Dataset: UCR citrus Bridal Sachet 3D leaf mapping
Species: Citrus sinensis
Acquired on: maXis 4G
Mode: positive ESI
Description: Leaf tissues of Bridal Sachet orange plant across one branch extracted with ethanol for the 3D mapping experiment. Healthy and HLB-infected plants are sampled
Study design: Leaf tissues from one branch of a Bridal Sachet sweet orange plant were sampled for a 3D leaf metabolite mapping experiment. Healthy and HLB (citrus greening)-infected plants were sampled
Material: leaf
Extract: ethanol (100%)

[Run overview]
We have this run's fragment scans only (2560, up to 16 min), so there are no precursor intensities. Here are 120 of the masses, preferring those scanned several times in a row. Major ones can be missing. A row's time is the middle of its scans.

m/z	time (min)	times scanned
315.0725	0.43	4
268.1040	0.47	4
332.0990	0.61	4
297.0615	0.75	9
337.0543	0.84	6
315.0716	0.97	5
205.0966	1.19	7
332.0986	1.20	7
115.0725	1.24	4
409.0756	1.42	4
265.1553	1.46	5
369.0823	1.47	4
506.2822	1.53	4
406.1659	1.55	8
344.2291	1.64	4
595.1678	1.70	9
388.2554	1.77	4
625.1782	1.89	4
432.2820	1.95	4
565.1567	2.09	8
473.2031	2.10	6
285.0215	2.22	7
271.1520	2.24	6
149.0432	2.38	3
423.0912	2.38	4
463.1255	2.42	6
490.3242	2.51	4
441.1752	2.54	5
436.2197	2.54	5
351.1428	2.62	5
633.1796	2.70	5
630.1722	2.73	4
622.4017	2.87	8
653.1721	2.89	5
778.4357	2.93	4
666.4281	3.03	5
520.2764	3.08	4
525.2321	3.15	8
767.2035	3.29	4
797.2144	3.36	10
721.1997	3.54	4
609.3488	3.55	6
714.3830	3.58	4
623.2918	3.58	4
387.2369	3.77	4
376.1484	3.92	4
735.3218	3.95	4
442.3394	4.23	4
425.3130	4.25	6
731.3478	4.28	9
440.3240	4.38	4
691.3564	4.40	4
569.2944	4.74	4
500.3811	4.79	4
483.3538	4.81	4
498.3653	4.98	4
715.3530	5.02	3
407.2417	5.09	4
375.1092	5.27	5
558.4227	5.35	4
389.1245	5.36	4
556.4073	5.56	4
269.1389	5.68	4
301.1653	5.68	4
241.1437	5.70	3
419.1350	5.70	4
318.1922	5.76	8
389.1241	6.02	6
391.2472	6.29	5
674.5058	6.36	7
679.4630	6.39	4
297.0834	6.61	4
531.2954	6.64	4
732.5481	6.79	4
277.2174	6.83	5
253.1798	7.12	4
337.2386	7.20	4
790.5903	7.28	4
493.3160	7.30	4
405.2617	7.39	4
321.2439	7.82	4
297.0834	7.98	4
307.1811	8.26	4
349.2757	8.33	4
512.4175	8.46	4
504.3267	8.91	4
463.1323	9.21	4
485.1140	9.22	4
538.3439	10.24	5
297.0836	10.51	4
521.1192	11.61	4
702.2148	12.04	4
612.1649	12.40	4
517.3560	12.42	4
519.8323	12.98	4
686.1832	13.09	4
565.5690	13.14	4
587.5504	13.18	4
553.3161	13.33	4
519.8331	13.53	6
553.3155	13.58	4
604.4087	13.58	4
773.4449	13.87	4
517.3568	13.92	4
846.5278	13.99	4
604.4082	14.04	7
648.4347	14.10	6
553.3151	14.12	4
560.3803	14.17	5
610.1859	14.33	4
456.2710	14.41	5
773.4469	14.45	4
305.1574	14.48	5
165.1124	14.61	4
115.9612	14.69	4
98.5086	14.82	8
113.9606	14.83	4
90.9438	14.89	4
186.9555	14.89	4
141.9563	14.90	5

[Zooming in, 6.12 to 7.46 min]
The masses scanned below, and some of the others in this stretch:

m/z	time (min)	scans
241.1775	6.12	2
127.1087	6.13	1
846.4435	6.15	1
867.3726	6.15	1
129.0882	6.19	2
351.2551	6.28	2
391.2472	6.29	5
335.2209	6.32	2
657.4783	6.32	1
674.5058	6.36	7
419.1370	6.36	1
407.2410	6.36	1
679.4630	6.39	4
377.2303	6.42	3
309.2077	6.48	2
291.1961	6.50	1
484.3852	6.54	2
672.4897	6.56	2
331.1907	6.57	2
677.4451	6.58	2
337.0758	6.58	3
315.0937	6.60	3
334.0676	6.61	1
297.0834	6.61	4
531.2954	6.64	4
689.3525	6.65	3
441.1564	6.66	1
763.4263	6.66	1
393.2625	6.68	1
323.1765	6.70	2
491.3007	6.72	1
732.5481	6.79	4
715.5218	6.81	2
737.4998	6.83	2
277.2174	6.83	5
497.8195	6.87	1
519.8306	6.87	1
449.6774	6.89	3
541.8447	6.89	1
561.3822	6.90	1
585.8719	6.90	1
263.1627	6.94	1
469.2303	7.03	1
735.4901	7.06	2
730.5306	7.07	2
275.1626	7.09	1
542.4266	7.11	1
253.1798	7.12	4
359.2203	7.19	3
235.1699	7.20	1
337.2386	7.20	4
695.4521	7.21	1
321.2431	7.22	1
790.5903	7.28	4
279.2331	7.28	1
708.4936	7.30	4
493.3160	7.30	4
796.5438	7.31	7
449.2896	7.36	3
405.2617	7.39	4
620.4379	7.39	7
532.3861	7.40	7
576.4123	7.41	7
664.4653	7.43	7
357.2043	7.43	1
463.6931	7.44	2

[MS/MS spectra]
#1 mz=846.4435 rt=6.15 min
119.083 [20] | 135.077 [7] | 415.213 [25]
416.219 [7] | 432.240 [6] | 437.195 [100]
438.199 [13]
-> Ion formula probably C48H64NO12+. Another ion of the same compound would help confirm this. Confidence 0.77.
Assigned peaks: m/z 437.195 C26H29O6+

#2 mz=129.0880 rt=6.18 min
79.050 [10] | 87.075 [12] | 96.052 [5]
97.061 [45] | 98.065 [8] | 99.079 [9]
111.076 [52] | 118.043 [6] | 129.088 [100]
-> Precursor loses H2O to 111.076, CH4O to 97.061. No formula scored well. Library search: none.

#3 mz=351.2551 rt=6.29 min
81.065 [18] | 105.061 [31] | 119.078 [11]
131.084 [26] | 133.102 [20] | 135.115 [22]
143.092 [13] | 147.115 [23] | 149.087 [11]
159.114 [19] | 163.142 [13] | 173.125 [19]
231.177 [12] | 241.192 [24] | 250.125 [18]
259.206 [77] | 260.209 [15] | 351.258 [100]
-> Small ions: 163.142 C7H19N2O2+. No formula scored well. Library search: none.

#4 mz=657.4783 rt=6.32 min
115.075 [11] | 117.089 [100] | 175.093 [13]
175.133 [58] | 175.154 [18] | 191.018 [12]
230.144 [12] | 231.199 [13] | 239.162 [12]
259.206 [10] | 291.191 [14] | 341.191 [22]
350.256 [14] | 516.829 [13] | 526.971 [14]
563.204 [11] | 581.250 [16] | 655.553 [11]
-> The ion is C33H69O12+. A better scan would help confirm this. Some main peaks are unassigned, so the spectrum may be mixed.

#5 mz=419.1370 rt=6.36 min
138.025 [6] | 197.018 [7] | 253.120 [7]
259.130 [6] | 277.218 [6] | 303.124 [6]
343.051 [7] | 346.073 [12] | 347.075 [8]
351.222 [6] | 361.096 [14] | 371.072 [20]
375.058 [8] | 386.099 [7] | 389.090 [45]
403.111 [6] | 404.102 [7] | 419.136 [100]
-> The ion is C21H23O9+. A better scan would help confirm this.

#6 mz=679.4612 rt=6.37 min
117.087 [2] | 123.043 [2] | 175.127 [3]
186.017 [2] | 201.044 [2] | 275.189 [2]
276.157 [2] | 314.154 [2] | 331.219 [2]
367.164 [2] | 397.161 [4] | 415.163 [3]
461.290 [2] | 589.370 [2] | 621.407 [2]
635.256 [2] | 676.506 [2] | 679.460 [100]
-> Ion formula probably C33H68NaO12+. Another ion of the same compound would help confirm this.

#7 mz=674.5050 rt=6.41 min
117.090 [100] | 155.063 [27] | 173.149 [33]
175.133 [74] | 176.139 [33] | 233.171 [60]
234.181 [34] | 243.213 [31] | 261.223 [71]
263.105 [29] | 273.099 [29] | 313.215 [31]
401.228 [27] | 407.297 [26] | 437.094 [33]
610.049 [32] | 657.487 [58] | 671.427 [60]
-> The ion is C33H72NO12+. Another ion of the same compound would help confirm this.

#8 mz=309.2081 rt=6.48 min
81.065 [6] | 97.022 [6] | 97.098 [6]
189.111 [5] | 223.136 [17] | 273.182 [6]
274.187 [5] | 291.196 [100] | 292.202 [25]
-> Ion formula probably C18H29O4+. Confidence 0.77.
Assigned peaks: m/z 189.111 C9H17O4+ | m/z 273.182 C18H25O2+ loss of 2 H2O | m/z 291.196 C18H27O3+ loss of H2O

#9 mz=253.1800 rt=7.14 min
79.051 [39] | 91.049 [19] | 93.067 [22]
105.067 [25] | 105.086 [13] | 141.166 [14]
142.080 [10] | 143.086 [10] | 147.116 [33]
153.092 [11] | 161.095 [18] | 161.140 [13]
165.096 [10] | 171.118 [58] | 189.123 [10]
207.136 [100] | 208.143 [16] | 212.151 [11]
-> Ion C15H25O3+, likely [M+H]+ of C15H24O3; structure open. Confidence 0.76.
Possible structures for C15H24O3 [M+H]+ (probability): CCCCCC1=CC(=CC(=O)OCC)CCCO1: 0.07 | CCOC(=O)CC1(C)CCCC2C(=O)CCCC21: 0.03 | none of these: 0.90
Assigned peaks: m/z 147.116 C11H15+ | m/z 153.092 C9H13O2+ | m/z 171.118 C13H15+ | m/z 207.136 C13H19O2+ loss of C2H6O

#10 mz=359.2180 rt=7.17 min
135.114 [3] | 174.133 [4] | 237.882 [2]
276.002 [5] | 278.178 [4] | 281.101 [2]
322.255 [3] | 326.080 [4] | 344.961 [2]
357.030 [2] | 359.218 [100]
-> Ion formula probably C20H32NaO4+. A better scan would help confirm this.

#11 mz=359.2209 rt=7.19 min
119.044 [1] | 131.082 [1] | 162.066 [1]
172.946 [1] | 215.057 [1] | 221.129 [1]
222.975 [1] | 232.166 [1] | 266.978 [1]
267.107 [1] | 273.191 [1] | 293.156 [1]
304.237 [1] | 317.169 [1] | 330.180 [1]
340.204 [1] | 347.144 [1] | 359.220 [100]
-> Ion formula probably C20H32NaO4+. A better scan would help confirm this.

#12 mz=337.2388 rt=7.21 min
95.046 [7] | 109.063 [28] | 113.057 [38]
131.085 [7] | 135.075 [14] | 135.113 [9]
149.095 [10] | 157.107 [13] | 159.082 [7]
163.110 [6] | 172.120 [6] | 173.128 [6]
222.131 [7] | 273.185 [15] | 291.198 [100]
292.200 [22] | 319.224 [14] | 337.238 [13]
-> The ion is C20H33O4+. A better scan would help confirm this.

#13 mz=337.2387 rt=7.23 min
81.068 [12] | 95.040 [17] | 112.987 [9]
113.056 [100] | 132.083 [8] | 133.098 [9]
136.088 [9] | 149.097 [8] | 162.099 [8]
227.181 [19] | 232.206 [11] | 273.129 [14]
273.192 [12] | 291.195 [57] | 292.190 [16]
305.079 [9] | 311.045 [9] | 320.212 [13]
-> The ion is C20H33O4+. A better scan would help confirm this. Some main peaks are unassigned, so the spectrum may be mixed.

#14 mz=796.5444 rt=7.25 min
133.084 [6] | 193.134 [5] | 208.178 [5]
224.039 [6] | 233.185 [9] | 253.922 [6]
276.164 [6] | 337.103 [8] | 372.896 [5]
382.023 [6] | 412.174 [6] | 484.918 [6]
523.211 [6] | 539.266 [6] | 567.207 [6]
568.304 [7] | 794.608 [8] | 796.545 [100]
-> Ion formula probably C40H78NO14+. A better scan would help confirm this.

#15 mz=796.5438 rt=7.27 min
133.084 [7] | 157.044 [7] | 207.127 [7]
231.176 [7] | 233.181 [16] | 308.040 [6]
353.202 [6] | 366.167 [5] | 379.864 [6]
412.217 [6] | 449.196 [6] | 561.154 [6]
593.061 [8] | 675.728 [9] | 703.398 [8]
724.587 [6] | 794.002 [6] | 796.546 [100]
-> The ion is C40H78NO14+. A better scan would help confirm this.

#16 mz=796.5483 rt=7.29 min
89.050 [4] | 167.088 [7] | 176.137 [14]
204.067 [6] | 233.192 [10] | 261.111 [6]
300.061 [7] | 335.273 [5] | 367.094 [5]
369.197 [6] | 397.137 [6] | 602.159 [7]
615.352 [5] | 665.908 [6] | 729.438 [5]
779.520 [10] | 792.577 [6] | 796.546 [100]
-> Ion formula probably C40H78NO14+. A better scan would help confirm this.

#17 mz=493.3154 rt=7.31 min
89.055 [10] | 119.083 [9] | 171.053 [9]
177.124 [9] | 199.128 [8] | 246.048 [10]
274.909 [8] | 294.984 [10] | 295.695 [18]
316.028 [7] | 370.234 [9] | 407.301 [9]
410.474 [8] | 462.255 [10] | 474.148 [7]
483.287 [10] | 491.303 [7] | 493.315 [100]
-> The ion is C26H46NaO7+. Another ion of the same compound would help confirm this.

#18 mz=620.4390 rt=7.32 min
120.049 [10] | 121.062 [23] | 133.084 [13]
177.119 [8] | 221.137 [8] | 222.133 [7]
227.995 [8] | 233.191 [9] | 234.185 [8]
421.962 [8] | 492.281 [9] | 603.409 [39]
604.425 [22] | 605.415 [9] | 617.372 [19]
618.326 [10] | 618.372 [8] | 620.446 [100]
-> Precursor loses NH3 to 603.409. No formula scored well. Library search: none.

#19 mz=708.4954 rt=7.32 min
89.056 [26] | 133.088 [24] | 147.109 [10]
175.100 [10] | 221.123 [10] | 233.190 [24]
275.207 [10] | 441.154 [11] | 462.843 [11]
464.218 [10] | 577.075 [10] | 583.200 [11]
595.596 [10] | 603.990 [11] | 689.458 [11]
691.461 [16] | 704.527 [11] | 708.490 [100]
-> Ion formula probably C36H70NO12+. A better scan would help confirm this.

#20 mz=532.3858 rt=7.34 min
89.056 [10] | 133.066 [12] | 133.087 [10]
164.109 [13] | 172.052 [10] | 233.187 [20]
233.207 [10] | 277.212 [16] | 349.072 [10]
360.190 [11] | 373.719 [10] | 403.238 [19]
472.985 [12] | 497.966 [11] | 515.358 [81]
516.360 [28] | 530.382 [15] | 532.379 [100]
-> The ion is C28H54NO8+. A better scan would help confirm this.

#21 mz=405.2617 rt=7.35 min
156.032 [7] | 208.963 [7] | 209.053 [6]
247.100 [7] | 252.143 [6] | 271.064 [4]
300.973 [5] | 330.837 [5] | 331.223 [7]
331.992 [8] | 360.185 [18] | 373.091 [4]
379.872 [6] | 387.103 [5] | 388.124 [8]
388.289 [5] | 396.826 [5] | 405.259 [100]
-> The ion is C22H38NaO5+. Another ion of the same compound would help confirm this.

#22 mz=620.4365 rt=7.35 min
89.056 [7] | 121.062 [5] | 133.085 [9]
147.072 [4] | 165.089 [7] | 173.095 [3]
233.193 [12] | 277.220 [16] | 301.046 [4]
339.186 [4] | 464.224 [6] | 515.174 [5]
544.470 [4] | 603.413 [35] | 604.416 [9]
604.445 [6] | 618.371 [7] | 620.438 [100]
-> Ion formula probably C32H62NO10+.

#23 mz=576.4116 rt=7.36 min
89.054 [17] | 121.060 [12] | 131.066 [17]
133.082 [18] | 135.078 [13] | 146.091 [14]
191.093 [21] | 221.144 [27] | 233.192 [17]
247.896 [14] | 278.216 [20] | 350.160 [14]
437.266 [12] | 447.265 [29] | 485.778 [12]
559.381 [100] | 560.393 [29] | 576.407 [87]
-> The ion is C30H58NO9+. A better scan would help confirm this.

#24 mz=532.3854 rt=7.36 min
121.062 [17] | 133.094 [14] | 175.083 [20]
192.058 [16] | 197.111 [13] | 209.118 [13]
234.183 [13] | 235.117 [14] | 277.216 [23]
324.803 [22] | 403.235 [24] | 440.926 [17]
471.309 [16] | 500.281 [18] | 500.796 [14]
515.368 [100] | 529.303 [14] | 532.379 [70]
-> The ion is C28H54NO8+. A better scan would help confirm this. Some main peaks are unassigned, so the spectrum may be mixed.

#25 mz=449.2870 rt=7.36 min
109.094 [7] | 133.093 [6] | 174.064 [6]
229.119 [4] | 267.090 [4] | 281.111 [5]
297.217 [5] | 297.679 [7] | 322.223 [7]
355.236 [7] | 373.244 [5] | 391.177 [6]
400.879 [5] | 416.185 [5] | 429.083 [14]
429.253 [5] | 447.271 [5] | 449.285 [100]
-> Ion formula probably C24H42NaO6+. Another ion of the same compound would help confirm this.

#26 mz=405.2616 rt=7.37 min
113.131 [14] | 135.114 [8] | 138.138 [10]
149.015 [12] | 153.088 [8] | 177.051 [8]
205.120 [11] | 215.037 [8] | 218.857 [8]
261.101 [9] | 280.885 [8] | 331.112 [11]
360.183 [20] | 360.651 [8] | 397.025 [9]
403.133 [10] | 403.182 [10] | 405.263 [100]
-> Ion formula probably C22H38NaO5+. Another ion of the same compound would help confirm this.

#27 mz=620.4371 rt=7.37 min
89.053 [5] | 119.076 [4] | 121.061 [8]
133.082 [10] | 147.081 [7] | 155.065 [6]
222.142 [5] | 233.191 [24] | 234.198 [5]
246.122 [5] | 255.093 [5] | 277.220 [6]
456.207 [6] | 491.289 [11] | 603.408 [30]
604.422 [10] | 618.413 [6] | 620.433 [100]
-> Ion formula probably C32H62NO10+.

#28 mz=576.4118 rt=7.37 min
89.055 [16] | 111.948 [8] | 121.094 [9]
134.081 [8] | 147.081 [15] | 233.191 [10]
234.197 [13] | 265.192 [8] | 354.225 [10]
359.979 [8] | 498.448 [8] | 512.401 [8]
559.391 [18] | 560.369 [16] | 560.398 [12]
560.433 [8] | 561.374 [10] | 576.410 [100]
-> Ion formula probably C30H58NO9+. A better scan would help confirm this.

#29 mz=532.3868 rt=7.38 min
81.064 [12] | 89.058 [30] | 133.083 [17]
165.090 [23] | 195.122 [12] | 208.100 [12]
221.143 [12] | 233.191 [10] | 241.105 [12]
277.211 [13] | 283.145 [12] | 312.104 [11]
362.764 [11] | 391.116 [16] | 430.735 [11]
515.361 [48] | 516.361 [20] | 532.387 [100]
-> The ion is C28H54NO8+. A better scan would help confirm this.

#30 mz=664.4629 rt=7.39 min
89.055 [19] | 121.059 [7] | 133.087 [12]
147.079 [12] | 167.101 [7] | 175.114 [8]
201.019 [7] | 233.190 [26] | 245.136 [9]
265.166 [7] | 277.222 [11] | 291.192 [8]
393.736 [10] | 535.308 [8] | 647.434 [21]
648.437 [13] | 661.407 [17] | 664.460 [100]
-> Ion formula probably C34H66NO11+. A better scan would help confirm this.

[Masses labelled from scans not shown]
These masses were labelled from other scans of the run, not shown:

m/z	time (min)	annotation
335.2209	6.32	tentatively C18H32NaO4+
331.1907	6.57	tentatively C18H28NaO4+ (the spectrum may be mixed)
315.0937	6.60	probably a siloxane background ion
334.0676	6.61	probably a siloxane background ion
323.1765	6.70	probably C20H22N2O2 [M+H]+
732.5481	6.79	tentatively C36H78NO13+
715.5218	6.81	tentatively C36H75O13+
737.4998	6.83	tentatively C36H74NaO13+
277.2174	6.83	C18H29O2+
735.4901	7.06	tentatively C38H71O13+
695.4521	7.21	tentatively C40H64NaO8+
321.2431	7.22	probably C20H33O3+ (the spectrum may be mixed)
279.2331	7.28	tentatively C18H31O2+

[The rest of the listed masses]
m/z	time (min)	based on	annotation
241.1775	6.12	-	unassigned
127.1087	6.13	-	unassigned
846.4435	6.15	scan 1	tentatively C48H64NO12+
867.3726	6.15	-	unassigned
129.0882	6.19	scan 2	unassigned
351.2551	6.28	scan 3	unassigned
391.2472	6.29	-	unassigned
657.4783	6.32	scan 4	probably C33H69O12+ (the spectrum may be mixed)
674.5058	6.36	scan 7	probably C33H72NO12+
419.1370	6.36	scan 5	probably C21H23O9+
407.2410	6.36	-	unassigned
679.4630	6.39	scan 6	tentatively C33H68NaO12+
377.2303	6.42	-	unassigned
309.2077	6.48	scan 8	tentatively C18H29O4+
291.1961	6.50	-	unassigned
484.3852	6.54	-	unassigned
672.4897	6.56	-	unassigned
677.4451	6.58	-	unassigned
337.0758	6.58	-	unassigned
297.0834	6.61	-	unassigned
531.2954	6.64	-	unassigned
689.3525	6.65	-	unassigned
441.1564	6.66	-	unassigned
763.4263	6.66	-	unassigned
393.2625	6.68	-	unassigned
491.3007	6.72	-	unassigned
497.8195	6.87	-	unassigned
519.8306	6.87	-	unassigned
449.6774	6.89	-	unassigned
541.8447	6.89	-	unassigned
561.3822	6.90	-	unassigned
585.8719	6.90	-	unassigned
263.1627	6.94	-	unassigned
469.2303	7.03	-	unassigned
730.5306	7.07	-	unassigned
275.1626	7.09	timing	probably [M+Na]+ of the molecule that gives 253.1798 (C15H24O3)
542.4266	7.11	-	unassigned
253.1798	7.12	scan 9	probably C15H24O3 [M+H]+
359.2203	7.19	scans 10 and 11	tentatively C20H32NaO4+
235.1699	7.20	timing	probably [M+H-H2O]+ of the molecule that gives 253.1798 (C15H24O3)
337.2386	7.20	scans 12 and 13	probably C20H33O4+
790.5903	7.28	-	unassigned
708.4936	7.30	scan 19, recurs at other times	tentatively C36H70NO12+ (perhaps background, or a peak's tail)
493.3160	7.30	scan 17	probably C26H46NaO7+
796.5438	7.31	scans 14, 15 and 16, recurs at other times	tentatively C40H78NO14+ (perhaps background, or a peak's tail)
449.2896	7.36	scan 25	tentatively C24H42NaO6+
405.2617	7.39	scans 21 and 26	probably C22H38NaO5+
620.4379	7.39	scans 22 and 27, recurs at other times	tentatively C32H62NO10+ (perhaps background, or a peak's tail)
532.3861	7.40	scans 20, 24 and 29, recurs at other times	probably C28H54NO8+ (perhaps background, or a peak's tail)
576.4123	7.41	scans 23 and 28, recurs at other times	probably C30H58NO9+ (perhaps background, or a peak's tail)
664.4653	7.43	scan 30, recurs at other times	tentatively C34H66NO11+ (perhaps background, or a peak's tail)
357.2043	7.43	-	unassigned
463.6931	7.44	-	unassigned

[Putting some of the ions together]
- At 7.12 min, 3 masses probably come from one molecule, C15H24O3: 253.1798 [M+H]+, 275.1626 [M+Na]+ and 235.1699 [M+H-H2O]+.